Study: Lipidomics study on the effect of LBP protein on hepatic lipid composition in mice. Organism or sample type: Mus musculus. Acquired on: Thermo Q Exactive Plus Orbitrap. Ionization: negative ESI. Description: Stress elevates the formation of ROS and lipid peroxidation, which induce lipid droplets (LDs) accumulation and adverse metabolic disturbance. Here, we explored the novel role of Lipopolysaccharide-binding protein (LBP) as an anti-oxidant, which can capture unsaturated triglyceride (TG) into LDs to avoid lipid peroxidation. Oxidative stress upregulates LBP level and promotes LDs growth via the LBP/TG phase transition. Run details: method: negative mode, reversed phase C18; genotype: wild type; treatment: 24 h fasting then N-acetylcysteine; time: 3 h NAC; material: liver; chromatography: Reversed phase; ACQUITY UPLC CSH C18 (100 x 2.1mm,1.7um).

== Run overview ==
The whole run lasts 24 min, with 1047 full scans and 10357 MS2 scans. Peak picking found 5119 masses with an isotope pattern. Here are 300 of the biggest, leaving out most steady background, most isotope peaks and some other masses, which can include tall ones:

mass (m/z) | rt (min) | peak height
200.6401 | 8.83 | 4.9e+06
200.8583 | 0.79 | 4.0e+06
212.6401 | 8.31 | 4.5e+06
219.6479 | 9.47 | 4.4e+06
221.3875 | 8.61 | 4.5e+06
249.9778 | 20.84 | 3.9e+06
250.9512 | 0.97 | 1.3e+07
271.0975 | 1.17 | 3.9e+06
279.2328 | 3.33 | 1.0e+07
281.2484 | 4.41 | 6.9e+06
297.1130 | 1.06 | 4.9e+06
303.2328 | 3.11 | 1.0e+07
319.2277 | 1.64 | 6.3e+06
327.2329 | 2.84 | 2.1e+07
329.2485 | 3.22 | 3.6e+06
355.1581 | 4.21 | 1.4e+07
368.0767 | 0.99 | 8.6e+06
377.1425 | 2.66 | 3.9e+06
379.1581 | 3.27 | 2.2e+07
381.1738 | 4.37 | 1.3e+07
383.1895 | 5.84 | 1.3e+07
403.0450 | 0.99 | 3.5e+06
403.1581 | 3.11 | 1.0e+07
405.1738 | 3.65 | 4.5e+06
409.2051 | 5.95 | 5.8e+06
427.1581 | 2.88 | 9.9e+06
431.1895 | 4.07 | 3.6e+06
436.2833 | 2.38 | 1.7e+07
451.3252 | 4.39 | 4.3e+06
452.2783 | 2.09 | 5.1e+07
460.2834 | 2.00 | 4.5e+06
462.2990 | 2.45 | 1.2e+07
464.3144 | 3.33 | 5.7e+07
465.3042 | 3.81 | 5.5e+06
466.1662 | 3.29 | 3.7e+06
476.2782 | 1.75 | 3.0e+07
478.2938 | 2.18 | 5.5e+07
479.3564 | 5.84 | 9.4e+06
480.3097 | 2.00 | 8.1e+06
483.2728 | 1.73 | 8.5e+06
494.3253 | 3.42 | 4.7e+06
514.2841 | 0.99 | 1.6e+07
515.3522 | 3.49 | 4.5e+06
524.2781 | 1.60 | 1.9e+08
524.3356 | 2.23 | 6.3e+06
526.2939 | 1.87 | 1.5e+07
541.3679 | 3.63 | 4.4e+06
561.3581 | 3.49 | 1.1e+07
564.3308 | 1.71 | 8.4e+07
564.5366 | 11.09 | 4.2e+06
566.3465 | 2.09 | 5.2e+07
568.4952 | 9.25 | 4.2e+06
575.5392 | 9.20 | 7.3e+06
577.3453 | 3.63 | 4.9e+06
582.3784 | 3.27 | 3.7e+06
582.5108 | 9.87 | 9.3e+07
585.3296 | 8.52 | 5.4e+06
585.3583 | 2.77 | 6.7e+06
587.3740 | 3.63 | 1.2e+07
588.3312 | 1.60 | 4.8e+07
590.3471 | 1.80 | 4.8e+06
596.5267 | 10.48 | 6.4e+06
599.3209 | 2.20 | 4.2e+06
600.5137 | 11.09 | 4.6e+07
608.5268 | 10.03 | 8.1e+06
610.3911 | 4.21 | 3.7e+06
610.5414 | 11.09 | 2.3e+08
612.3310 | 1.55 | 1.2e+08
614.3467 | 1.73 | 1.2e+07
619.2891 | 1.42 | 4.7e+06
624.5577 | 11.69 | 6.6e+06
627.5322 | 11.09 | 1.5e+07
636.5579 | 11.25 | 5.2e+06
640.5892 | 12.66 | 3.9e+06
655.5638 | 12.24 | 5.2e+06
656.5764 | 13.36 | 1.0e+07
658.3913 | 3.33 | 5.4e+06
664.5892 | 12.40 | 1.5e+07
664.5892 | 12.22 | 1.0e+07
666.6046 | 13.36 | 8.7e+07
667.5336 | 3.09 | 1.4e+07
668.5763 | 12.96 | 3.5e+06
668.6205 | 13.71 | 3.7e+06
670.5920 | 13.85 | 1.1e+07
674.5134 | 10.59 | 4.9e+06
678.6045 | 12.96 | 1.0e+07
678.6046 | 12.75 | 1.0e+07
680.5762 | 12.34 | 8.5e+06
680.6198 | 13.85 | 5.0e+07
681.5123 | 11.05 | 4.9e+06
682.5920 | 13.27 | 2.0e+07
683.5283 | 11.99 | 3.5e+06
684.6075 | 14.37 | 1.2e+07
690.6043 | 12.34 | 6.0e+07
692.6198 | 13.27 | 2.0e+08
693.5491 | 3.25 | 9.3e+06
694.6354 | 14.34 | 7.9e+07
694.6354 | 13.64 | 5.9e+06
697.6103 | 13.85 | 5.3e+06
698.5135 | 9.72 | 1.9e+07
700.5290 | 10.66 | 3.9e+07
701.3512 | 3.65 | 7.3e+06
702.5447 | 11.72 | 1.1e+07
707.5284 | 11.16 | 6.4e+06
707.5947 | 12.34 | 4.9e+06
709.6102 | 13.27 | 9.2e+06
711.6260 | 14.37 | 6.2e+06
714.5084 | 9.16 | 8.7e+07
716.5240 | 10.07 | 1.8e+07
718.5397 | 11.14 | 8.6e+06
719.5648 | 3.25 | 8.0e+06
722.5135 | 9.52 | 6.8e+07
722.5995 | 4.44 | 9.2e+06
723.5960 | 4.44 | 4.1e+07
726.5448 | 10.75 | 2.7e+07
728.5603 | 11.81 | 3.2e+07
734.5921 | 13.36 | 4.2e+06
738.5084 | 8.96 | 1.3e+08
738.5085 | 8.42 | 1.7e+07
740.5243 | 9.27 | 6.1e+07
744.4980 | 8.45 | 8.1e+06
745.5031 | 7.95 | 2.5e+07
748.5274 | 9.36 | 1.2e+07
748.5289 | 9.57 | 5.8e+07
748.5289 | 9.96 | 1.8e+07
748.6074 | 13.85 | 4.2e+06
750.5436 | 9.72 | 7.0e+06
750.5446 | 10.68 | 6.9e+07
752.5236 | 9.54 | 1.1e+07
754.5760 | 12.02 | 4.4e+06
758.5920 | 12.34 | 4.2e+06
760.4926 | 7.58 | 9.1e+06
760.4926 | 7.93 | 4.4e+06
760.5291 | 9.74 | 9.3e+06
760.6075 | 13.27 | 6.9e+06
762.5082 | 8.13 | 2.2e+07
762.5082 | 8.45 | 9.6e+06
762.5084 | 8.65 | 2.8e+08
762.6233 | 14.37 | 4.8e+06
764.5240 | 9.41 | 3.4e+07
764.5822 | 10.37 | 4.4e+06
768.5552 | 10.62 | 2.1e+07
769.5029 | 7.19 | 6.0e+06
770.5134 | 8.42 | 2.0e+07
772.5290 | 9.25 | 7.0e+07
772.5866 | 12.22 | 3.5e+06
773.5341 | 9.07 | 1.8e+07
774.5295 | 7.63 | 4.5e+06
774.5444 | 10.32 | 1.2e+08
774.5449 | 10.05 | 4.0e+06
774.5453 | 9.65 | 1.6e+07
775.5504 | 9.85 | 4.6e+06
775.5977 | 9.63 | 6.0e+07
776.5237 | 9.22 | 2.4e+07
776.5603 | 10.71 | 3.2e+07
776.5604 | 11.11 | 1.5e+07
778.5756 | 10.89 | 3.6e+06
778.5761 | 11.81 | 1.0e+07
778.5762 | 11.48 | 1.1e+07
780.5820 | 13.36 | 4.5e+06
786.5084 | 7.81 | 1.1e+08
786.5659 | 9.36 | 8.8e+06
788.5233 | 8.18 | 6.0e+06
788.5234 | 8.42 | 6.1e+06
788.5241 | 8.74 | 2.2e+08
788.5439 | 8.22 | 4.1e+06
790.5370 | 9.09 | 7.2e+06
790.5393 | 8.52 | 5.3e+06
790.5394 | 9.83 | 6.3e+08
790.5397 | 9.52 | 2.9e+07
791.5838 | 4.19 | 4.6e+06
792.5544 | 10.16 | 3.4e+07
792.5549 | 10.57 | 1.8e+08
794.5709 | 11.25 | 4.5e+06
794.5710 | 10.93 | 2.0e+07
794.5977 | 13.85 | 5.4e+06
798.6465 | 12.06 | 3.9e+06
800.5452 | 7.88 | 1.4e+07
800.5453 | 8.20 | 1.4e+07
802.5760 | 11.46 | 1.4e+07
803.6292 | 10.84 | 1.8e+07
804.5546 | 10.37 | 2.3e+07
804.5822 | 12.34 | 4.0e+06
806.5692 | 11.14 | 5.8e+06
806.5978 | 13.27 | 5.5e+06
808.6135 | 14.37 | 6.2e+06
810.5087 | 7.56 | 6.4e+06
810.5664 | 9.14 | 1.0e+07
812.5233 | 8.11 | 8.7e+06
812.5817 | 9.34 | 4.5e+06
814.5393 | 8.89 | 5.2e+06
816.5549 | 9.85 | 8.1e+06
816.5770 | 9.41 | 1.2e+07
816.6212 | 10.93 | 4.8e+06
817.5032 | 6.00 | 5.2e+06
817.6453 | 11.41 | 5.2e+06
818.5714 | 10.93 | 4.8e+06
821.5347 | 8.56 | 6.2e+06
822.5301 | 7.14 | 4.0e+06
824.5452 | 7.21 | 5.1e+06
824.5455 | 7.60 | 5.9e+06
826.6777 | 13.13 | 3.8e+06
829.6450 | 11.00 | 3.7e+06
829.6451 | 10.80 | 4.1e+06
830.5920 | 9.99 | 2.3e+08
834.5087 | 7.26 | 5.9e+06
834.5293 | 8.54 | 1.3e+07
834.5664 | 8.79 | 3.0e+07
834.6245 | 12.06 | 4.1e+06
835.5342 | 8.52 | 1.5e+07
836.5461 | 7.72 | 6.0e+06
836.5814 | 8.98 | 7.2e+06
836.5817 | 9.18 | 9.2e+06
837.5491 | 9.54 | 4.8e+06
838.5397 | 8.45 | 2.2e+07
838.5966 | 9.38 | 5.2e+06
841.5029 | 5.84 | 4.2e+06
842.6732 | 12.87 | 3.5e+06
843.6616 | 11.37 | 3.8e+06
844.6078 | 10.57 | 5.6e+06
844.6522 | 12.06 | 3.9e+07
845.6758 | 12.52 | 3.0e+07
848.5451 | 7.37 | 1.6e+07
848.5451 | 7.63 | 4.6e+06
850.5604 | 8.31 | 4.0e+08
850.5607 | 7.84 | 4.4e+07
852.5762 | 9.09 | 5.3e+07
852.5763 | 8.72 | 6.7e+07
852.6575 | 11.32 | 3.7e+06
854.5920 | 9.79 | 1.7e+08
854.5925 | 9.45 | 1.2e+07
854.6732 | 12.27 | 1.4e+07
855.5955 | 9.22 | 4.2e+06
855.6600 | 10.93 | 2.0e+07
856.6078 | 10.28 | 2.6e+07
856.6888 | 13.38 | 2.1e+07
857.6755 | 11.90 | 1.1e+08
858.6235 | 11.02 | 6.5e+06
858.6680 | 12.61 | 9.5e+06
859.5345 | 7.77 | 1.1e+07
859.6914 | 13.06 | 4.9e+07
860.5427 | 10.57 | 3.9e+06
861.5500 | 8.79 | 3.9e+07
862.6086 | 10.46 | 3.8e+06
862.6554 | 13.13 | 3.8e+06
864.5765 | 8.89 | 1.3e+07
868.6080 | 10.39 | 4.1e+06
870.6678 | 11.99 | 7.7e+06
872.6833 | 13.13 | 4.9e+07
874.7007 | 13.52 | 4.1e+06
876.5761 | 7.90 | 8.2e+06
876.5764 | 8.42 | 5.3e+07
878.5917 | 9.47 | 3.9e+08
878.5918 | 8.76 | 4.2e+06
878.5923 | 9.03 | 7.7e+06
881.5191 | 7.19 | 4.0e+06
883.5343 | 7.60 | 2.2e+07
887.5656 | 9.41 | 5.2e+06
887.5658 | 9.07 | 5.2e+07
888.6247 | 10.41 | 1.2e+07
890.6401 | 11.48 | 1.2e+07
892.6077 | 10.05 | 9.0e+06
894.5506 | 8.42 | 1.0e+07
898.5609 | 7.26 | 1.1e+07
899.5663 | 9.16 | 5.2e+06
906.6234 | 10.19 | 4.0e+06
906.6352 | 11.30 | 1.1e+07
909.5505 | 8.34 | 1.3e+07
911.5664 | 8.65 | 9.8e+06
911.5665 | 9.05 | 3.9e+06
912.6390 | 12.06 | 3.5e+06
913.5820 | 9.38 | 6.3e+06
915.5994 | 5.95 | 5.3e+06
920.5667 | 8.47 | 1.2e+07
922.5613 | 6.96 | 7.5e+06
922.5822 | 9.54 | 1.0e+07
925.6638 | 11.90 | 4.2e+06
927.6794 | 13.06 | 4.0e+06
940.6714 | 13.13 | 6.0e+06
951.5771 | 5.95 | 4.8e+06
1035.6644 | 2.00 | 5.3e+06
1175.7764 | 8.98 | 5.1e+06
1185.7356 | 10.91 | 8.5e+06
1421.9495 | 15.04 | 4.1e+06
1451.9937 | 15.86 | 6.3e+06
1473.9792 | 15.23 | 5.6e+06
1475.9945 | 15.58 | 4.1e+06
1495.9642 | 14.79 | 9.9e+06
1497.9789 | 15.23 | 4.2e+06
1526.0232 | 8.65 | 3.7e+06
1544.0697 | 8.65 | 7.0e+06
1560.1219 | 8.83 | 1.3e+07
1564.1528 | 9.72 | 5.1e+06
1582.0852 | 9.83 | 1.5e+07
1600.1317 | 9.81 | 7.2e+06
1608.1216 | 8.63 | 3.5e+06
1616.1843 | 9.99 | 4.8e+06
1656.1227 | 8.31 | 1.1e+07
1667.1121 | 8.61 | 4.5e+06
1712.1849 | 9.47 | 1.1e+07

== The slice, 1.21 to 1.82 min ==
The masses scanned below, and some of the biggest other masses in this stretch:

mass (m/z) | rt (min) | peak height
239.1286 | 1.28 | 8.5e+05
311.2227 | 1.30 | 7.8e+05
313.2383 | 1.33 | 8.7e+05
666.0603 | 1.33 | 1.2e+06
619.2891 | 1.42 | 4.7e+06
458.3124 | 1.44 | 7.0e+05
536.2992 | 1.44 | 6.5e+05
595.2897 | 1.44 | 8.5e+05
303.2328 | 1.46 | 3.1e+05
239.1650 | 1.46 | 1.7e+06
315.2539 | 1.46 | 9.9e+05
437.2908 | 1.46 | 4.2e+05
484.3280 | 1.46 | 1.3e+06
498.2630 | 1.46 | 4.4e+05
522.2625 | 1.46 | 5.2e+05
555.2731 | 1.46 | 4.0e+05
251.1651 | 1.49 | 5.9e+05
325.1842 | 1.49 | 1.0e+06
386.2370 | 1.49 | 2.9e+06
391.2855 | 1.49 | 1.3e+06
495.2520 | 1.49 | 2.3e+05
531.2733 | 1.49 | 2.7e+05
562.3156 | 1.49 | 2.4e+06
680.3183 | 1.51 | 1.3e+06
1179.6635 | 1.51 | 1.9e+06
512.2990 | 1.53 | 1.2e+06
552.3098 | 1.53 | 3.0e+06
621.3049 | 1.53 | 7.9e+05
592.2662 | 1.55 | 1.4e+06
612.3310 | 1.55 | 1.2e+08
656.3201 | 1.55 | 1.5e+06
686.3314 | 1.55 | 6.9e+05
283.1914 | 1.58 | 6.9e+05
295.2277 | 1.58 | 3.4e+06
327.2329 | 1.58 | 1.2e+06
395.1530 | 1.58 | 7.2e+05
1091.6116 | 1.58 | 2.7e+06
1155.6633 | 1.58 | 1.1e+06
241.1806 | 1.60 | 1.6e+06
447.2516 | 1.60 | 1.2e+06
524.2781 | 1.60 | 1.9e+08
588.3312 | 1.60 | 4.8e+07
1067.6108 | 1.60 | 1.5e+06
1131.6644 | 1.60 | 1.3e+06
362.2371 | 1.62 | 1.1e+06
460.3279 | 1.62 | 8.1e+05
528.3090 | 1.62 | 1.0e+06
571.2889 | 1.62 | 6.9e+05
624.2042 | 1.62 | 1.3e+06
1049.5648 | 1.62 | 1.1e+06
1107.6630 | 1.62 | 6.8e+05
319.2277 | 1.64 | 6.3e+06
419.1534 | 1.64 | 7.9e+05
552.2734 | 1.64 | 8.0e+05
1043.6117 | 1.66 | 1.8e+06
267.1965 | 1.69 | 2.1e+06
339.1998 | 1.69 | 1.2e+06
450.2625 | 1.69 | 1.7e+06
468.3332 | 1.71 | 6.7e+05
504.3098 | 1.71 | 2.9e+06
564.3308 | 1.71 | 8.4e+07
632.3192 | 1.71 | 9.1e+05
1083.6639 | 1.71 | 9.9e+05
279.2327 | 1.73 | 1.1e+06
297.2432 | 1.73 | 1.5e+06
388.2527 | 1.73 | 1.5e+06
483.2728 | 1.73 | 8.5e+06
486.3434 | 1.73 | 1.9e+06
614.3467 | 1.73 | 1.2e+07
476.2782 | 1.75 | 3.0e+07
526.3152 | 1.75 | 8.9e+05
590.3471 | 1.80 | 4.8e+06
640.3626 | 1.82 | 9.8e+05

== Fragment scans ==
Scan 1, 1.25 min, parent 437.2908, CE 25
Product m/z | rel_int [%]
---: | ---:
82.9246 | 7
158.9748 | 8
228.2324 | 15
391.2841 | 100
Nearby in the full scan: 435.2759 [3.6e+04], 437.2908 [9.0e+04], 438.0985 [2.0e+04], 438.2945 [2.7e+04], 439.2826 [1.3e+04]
Composition C25H41O6-; not identified further.
Assigned peaks: 391.2841 = C24H39O4-

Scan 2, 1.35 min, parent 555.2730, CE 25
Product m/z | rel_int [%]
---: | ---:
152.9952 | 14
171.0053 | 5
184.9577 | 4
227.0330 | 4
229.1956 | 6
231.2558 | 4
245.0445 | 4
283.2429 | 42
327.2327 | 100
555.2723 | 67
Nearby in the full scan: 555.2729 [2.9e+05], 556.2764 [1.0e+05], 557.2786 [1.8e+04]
Level 3: LPG 22:6 | C28H45O9P | [M-H]-. The chain is known only by its carbons and double bonds.
Assigned peaks: 555.2723 = C28H44O9P- (precursor) | 327.2327 = C22H31O2- | 283.2429 = C21H31- | 229.1956 = C17H25- | 227.0330 = C6H12O7P- | 171.0053 = C3H8O6P- | 152.9952 = C3H6O5P-

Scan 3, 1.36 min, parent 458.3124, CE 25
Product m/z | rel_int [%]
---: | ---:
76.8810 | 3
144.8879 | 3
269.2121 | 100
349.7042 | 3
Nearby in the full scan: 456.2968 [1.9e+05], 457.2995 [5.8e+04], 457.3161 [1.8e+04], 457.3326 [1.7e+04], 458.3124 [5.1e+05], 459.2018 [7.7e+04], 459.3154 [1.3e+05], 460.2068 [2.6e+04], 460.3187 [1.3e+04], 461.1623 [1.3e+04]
Tentatively the lipid CAR 16:1;O (C23H43NO5, [M+HCOO]-).
Assigned peaks: 269.2121 = C16H29O3-

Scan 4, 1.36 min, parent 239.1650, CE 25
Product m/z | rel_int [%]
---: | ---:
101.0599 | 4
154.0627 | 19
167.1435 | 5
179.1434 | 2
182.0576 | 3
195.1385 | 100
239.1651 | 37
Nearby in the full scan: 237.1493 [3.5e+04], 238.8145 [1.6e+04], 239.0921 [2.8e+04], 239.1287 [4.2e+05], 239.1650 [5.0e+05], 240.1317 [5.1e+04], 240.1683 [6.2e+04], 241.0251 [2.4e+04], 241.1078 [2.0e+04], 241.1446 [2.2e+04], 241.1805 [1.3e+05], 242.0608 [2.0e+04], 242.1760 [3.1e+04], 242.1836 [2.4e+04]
Likely formula C14H24O3 ([M-H]-, ion C14H23O3-).
Candidates for C14H24O3 [M-H]-, with the chance of each: 4-hydroxy-5-methyl-3-nonylideneoxolan-2-one, CCCCCCCCC=C1C(=O)OC(C)C1O: 12% | something else: 88%
Assigned peaks: 239.1651 = C14H23O3- (precursor) | 195.1385 = C12H19O2- | 167.1435 = C11H19O- | 154.0627 = C8H10O3-•

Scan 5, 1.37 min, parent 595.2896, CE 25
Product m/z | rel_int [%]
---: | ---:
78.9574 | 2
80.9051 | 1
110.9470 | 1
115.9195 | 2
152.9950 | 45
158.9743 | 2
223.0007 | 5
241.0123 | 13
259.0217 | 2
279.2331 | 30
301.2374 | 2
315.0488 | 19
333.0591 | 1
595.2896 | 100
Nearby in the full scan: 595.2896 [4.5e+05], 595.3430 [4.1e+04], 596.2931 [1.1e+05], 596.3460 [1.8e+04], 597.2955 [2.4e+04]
Level 3: LPI 18:2 | C27H49O12P | [M-H]-.
Assigned peaks: 595.2896 = C27H48O12P- (precursor) | 315.0488 = C9H16O10P- | 279.2331 = C18H31O2- | 241.0123 = C6H10O8P- | 223.0007 = C6H8O7P- | 152.9950 = C3H6O5P-

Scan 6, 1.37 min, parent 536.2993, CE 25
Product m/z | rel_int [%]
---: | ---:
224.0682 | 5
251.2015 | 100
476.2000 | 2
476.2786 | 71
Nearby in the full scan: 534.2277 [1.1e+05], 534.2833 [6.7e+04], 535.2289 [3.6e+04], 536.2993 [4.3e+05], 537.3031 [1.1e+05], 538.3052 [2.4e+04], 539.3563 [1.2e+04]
Lipid: LPC 16:2 (C24H46NO7P, [M+HCOO]-). The chain is known only by its carbons and double bonds.
Assigned peaks: 476.2786 = C23H43NO7P- | 251.2015 = C16H27O2- | 224.0682 = C7H15NO5P-

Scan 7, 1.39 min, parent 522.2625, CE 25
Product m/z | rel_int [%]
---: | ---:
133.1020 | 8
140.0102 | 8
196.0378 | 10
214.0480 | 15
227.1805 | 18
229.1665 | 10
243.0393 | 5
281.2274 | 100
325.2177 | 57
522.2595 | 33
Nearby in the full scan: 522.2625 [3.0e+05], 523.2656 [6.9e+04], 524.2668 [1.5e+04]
Tentatively the lipid LPE 22:7 (C27H42NO7P, [M-H]-).
Assigned peaks: 522.2595 = C27H41NO7P- (precursor) | 325.2177 = C22H29O2- | 281.2274 = C21H29- | 227.1805 = C17H23- | 214.0480 = C5H13NO6P- | 196.0378 = C5H11NO5P- | 133.1020 = C10H13-

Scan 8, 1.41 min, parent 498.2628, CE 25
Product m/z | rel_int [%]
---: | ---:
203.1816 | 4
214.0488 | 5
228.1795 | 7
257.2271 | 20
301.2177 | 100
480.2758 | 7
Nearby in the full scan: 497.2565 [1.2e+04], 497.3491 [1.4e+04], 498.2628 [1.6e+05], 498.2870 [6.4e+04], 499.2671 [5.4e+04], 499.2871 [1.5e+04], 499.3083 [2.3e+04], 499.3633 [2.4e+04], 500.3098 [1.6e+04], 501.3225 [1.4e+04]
Fragments are those of a lysophosphatidylethanolamine. Mass fits LPE 20:5, C25H42NO7P, as [M-H]-.
Assigned peaks: 301.2177 = C20H29O2- | 257.2271 = C19H29- | 214.0488 = C5H13NO6P-

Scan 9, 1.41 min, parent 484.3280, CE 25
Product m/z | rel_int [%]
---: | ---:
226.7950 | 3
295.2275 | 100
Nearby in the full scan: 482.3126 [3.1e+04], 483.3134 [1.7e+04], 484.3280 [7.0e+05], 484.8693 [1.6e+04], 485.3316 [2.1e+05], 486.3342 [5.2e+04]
Tentatively the lipid CAR 18:2;O (C25H45NO5, [M+HCOO]-).
Assigned peaks: 295.2275 = C18H31O3-

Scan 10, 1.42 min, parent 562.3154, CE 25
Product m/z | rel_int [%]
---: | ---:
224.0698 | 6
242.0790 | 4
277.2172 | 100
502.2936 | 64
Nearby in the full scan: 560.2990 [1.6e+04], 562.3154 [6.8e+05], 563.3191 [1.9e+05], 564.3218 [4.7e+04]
LPC 18:3, C26H48NO7P, [M+HCOO]-; lysophosphatidylcholine by its class-specific fragments. The chain is known only by its carbons and double bonds.
Assigned peaks: 502.2936 = C25H45NO7P- | 277.2172 = C18H29O2- | 224.0698 = C7H15NO5P-

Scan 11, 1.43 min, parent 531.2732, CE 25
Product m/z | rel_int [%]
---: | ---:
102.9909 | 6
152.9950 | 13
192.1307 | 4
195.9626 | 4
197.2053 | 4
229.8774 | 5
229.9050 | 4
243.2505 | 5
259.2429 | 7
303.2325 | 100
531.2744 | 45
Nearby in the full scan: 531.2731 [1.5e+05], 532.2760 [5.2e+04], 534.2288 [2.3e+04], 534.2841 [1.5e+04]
Tentatively the lipid LPG 20:4 (C26H45O9P, [M-H]-).
Assigned peaks: 531.2744 = C26H44O9P- (precursor) | 303.2325 = C20H31O2- | 259.2429 = C19H31- | 152.9950 = C3H6O5P-

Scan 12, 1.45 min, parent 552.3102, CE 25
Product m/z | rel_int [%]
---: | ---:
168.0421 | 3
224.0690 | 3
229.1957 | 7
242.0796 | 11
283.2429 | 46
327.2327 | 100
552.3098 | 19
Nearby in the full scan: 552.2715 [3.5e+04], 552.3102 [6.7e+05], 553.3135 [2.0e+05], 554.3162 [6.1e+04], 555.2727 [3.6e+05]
Composition C29H47NO7P-; not identified further. Class: Glycerophospholipids.
Assigned peaks: 552.3098 = C29H47NO7P- (precursor) | 327.2327 = C22H31O2- | 283.2429 = C21H31- | 242.0796 = C7H17NO6P- | 229.1957 = C17H25-

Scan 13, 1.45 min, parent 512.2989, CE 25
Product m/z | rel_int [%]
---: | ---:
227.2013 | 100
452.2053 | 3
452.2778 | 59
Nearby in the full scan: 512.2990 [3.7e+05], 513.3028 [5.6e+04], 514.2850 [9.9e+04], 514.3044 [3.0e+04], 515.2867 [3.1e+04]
lysophosphatidylcholine; LPC 14:0; C22H46NO7P; [M+HCOO]-. Branching and the place of the chain on the backbone are not determined.
Assigned peaks: 452.2778 = C21H43NO7P- | 227.2013 = C14H27O2-

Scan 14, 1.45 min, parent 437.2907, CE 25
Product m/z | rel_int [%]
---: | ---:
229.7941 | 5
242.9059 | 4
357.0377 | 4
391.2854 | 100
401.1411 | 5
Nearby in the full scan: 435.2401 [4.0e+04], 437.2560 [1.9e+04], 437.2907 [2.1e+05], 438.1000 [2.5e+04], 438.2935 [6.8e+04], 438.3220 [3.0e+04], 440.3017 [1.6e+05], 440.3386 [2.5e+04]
Composition C25H41O6-; not identified further.
Assigned peaks: 391.2854 = C24H39O4-

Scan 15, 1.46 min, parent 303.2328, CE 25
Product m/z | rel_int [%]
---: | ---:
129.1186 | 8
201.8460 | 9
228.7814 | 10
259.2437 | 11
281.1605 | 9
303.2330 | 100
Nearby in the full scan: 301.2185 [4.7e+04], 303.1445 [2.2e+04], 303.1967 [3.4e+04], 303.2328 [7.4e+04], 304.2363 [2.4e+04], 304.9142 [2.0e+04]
Tentative composition C20H31O2-.

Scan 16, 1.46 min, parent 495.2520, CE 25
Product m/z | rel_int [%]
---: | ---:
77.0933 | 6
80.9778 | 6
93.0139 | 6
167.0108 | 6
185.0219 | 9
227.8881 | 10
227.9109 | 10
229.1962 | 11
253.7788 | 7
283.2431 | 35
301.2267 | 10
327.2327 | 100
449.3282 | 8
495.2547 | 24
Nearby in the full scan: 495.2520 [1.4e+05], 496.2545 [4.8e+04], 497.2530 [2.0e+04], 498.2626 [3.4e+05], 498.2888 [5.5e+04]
Tentative composition C26H40O7P-. This ion alone may not settle the call.
Assigned peaks: 495.2547 = C26H40O7P- (precursor) | 327.2327 = C22H31O2- | 283.2431 = C21H31- | 229.1962 = C17H25- | 185.0219 = C4H10O6P- | 167.0108 = C4H8O5P-

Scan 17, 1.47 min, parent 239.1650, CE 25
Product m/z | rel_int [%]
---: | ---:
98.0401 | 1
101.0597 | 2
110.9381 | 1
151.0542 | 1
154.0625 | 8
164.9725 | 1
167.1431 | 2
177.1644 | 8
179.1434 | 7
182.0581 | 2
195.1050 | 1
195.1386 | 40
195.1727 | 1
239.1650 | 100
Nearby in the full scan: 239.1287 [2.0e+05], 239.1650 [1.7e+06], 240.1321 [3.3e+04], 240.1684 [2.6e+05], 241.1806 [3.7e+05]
Losses from the precursor: C2H4O2 to 179.1434. Candidate ion formulas, none certain: C14H23O3-, score 0.75. Top candidate: [M-H]- of C14H24O3. If C14H23O3-: fragments: 195.1386 C12H19O2-, 179.1434 C12H19O-, 177.1644 C13H21-.

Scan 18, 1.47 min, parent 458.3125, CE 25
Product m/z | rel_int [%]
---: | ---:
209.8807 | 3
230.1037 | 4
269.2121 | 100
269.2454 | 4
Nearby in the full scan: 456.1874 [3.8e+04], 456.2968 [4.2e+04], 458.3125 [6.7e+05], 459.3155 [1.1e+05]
Tentatively the lipid CAR 16:1;O (C23H43NO5, [M+HCOO]-).
Assigned peaks: 269.2121 = C16H29O3- | 230.1037 = C10H16NO5-

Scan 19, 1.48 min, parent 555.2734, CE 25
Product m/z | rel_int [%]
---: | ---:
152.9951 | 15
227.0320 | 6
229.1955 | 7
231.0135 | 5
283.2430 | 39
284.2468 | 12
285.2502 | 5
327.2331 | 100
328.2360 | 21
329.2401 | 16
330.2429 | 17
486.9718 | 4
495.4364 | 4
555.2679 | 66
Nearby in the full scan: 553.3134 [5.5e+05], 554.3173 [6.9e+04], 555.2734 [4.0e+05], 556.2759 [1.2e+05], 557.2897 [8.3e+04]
Lipid: LPG 22:6 (C28H45O9P, [M-H]-).
Assigned peaks: 555.2679 = C28H44O9P- (precursor) | 327.2331 = C22H31O2- | 283.2430 = C21H31- | 229.1955 = C17H25- | 227.0320 = C6H12O7P- | 152.9951 = C3H6O5P-

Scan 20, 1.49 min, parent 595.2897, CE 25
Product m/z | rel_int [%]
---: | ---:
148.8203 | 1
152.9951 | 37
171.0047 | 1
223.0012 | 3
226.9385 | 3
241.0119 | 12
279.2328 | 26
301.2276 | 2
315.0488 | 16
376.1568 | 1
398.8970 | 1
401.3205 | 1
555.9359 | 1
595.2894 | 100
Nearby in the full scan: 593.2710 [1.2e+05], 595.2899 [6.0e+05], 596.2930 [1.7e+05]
lysophosphatidylinositol; LPI 18:2; C27H49O12P; [M-H]-.
Assigned peaks: 595.2894 = C27H48O12P- (precursor) | 315.0488 = C9H16O10P- | 279.2328 = C18H31O2- | 241.0119 = C6H10O8P- | 223.0012 = C6H8O7P- | 152.9951 = C3H6O5P-

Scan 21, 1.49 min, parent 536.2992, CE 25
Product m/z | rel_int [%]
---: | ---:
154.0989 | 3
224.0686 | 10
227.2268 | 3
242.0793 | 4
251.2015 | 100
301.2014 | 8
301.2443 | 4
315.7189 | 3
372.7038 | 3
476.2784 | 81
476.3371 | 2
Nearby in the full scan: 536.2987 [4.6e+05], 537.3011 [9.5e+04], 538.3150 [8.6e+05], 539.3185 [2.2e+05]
Level 3: LPC 16:2 | C24H46NO7P | [M+HCOO]-.
Assigned peaks: 476.2784 = C23H43NO7P- | 301.2014 = C16H29O5- | 251.2015 = C16H27O2- | 224.0686 = C7H15NO5P-

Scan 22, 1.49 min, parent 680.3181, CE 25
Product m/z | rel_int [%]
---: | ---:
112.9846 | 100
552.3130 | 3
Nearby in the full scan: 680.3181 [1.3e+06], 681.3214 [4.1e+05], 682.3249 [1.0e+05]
Composition C32H52NNaO11P-; not identified further. This ion alone may not settle the call.
Assigned peaks: 112.9846 = C2H2NaO4-

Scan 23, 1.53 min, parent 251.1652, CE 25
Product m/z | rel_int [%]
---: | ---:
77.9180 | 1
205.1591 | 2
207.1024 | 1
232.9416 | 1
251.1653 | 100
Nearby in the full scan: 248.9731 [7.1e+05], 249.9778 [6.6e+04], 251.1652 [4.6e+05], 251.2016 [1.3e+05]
Composition C15H23O3-; not identified further.
Assigned peaks: 251.1653 = C15H23O3- (precursor) | 207.1024 = C12H15O3- | 205.1591 = C14H21O-

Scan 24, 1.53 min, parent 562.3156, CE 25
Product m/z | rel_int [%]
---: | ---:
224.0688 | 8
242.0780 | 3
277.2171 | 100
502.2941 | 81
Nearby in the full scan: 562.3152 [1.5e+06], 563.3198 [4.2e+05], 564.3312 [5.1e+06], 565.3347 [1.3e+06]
[M+HCOO]- of LPC 18:3, C26H48NO7P (rule-based lipid annotation).
Assigned peaks: 502.2941 = C25H45NO7P- | 277.2171 = C18H29O2- | 224.0688 = C7H15NO5P-

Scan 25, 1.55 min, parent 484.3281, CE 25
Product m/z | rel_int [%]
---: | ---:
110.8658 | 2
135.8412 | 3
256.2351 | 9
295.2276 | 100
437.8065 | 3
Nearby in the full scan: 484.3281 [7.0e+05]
Tentatively the lipid CAR 18:2;O (C25H45NO5, [M+HCOO]-).
Assigned peaks: 295.2276 = C18H31O3-

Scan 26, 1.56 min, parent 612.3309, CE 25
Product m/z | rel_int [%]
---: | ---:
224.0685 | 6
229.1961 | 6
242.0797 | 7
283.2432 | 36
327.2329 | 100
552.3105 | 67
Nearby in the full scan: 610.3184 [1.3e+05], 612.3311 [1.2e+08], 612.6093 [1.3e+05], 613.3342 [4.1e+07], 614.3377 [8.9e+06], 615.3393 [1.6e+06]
LPC 22:6, C30H50NO7P, [M+HCOO]-; lysophosphatidylcholine by its class-specific fragments.
Assigned peaks: 552.3105 = C29H47NO7P- | 327.2329 = C22H31O2- | 283.2432 = C21H31- | 242.0797 = C7H17NO6P- | 229.1961 = C17H25- | 224.0685 = C7H15NO5P-

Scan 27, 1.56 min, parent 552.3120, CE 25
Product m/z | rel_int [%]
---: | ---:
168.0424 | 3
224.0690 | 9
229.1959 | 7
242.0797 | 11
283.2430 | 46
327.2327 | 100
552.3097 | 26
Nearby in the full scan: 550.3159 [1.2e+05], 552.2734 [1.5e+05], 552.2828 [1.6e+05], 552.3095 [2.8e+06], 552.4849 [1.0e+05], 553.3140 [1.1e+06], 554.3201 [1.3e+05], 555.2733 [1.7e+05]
Appears at about the same time as scan 26, whose fragments include this mass, so it may be a piece broken off in the ion source. From this scan alone: Likely formula C29H48NO7P ([M-H]-, ion C29H47NO7P-). Class: Glycerophospholipids.
Candidates for C29H48NO7P [M-H]-, with the chance of each: CCC=CCC=CCC=CCC=CCC=CCC=CCCC(=O)OCC(O)COP(=O)(O)OCCN(C)C (in silico): 13% | something else: 87%
Assigned peaks: 552.3097 = C29H47NO7P- (precursor) | 327.2327 = C22H31O2- | 283.2430 = C21H31- | 242.0797 = C7H17NO6P- | 229.1959 = C17H25- | 224.0690 = C7H15NO5P-

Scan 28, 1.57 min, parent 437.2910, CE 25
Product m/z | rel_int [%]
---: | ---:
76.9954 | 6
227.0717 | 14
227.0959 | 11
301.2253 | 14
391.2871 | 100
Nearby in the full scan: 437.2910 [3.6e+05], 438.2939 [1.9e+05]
Composition C25H41O6-; not identified further. This scan alone may not settle the call.

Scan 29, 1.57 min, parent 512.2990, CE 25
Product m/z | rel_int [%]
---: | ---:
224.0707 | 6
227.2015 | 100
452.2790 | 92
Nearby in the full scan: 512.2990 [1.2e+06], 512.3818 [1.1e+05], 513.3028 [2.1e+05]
[M+HCOO]- of LPC 14:0, C22H46NO7P (rule-based lipid annotation).
Assigned peaks: 452.2790 = C21H43NO7P- | 227.2015 = C14H27O2- | 224.0707 = C14H10NO2-

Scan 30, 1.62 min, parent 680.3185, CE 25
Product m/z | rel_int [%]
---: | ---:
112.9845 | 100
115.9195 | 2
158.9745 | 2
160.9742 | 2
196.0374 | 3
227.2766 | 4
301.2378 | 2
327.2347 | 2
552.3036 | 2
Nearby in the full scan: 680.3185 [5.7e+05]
Comes out with scan 26, and the two masses fit one molecule, C30H50NO7P, as [M+HCOO]- there and [M+HCOO+HCOONa]- here. That would make the ion C32H52NNaO11P-.

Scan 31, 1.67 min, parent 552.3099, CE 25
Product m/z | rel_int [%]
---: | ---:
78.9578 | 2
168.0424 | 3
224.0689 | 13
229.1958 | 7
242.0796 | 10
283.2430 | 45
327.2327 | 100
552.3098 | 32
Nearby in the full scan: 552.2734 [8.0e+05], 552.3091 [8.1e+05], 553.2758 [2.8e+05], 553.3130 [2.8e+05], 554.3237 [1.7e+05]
Appears at about the same time as scan 26, which has this ion among its fragments, so it may be a piece formed before the scan. Going by this scan only: Composition C29H47NO7P-; not identified further.
Assigned peaks: 552.3098 = C29H47NO7P- (precursor) | 327.2327 = C22H31O2- | 283.2430 = C21H31- | 242.0796 = C7H17NO6P- | 229.1958 = C17H25- | 224.0689 = C7H15NO5P-

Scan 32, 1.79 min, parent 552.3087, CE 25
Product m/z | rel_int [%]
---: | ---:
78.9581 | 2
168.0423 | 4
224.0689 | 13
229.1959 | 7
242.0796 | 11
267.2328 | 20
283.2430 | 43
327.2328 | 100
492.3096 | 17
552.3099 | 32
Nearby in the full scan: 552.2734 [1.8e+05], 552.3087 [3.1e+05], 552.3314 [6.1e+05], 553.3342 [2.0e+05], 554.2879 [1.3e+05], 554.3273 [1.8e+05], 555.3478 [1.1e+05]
This mass peaks at the same time as that of scan 26, which has this ion among its fragments, so it may be a piece formed before the scan. Going by this scan only: Likely formula C29H48NO7P ([M-H]-, ion C29H47NO7P-). Class: Glycerophospholipids.
Candidates for C29H48NO7P [M-H]-, with the chance of each: CCC=CCC=CCC=CCC=CCC=CCC=CCCC(=O)OCC(O)COP(=O)(O)OCCN(C)C (in silico): 13% | something else: 87%
Assigned peaks: 552.3099 = C29H47NO7P- (precursor) | 327.2328 = C22H31O2- | 283.2430 = C21H31- | 267.2328 = C17H31O2- | 242.0796 = C7H17NO6P- | 229.1959 = C17H25- | 224.0689 = C7H15NO5P-

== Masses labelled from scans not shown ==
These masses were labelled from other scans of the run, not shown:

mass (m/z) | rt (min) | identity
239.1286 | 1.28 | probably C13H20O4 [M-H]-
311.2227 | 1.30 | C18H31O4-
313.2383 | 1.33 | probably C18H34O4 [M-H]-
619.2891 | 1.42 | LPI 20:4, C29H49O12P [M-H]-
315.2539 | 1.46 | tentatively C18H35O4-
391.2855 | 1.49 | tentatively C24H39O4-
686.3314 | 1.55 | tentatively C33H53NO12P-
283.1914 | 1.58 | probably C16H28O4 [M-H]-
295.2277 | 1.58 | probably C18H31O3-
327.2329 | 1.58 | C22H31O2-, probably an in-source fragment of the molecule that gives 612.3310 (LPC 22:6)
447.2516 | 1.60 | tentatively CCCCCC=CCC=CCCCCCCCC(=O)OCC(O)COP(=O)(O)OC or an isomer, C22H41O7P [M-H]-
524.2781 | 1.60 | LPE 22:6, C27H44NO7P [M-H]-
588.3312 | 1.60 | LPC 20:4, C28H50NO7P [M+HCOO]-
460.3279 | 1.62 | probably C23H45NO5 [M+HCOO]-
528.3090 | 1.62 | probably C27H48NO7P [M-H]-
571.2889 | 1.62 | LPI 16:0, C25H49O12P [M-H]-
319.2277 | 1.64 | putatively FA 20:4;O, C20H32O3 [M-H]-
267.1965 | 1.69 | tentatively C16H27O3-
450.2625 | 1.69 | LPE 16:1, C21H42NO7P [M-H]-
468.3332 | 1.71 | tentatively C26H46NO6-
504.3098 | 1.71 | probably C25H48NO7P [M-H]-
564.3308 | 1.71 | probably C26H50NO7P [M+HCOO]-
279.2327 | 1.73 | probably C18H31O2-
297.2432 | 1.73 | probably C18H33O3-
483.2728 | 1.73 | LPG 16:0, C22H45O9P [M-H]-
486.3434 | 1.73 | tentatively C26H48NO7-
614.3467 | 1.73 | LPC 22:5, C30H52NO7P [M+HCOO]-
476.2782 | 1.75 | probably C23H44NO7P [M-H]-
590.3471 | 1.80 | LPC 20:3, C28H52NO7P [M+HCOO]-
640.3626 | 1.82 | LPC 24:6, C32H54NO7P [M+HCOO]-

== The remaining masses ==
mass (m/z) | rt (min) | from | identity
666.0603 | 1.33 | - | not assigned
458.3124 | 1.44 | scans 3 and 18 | tentatively CAR 16:1;O, C23H43NO5 [M+HCOO]-
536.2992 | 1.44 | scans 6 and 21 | LPC 16:2, C24H46NO7P [M+HCOO]-
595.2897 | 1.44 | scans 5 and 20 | LPI 18:2, C27H49O12P [M-H]-
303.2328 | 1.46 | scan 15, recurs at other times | tentatively C20H31O2- (perhaps background, or a peak's tail)
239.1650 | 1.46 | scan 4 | probably C14H24O3 [M-H]-
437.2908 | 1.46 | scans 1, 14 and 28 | C25H41O6-
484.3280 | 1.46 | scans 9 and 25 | tentatively CAR 18:2;O, C25H45NO5 [M+HCOO]-
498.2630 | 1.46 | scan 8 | LPE 20:5, C25H42NO7P [M-H]-
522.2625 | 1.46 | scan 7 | tentatively LPE 22:7, C27H42NO7P [M-H]-
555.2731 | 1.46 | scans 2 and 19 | LPG 22:6, C28H45O9P [M-H]-
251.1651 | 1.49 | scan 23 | C15H23O3-
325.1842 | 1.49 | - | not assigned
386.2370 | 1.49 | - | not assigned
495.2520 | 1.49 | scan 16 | tentatively C26H40O7P-
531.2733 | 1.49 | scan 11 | tentatively LPG 20:4, C26H45O9P [M-H]-
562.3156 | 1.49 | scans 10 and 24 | LPC 18:3, C26H48NO7P [M+HCOO]-
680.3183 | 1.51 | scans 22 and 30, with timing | probably [M+HCOO+HCOONa]- of the molecule that gives 612.3310 (LPC 22:6)
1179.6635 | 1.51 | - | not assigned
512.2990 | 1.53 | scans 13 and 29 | LPC 14:0, C22H46NO7P [M+HCOO]-
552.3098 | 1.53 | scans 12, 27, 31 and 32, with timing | C29H47NO7P-, probably an in-source fragment of the molecule that gives 612.3310 (LPC 22:6)
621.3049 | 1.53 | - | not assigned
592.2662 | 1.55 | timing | probably [M-H+HCOONa]- of the molecule that gives 524.2781 (LPE 22:6)
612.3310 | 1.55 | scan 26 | LPC 22:6, C30H50NO7P [M+HCOO]-
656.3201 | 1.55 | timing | probably [M+HCOO+HCOONa]- of the molecule that gives 588.3312 (LPC 20:4)
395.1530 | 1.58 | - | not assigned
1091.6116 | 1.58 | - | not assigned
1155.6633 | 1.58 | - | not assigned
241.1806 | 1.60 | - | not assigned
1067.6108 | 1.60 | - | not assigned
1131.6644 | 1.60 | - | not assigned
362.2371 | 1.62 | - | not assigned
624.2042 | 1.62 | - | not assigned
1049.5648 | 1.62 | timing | probably [2M-H]- of the molecule that gives 524.2781 (LPE 22:6)
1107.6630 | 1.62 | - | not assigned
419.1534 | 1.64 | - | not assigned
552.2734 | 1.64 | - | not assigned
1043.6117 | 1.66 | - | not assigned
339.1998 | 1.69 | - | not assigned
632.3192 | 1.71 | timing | probably [M+HCOO+HCOONa]- of the molecule that gives 564.3308 (C26H50NO7P)
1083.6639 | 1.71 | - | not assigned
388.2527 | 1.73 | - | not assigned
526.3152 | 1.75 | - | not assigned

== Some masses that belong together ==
- At 1.55 min, 4 masses probably come from one molecule, LPC 22:6 (C30H50NO7P): 612.3310 [M+HCOO]-, 680.3183 [M+HCOO+HCOONa]-, 327.2329 fragment and 552.3098 fragment.
- At 1.60 min, 3 masses probably come from one molecule, LPE 22:6 (C27H44NO7P): 524.2781 [M-H]-, 592.2662 [M-H+HCOONa]- and 1049.5648 [2M-H]-.
- At 1.60 min, 2 masses probably come from one molecule, LPC 20:4 (C28H50NO7P): 588.3312 [M+HCOO]- and 656.3201 [M+HCOO+HCOONa]-.
- At 1.71 min, 2 masses probably come from one molecule, C26H50NO7P: 564.3308 [M+HCOO]- and 632.3192 [M+HCOO+HCOONa]-.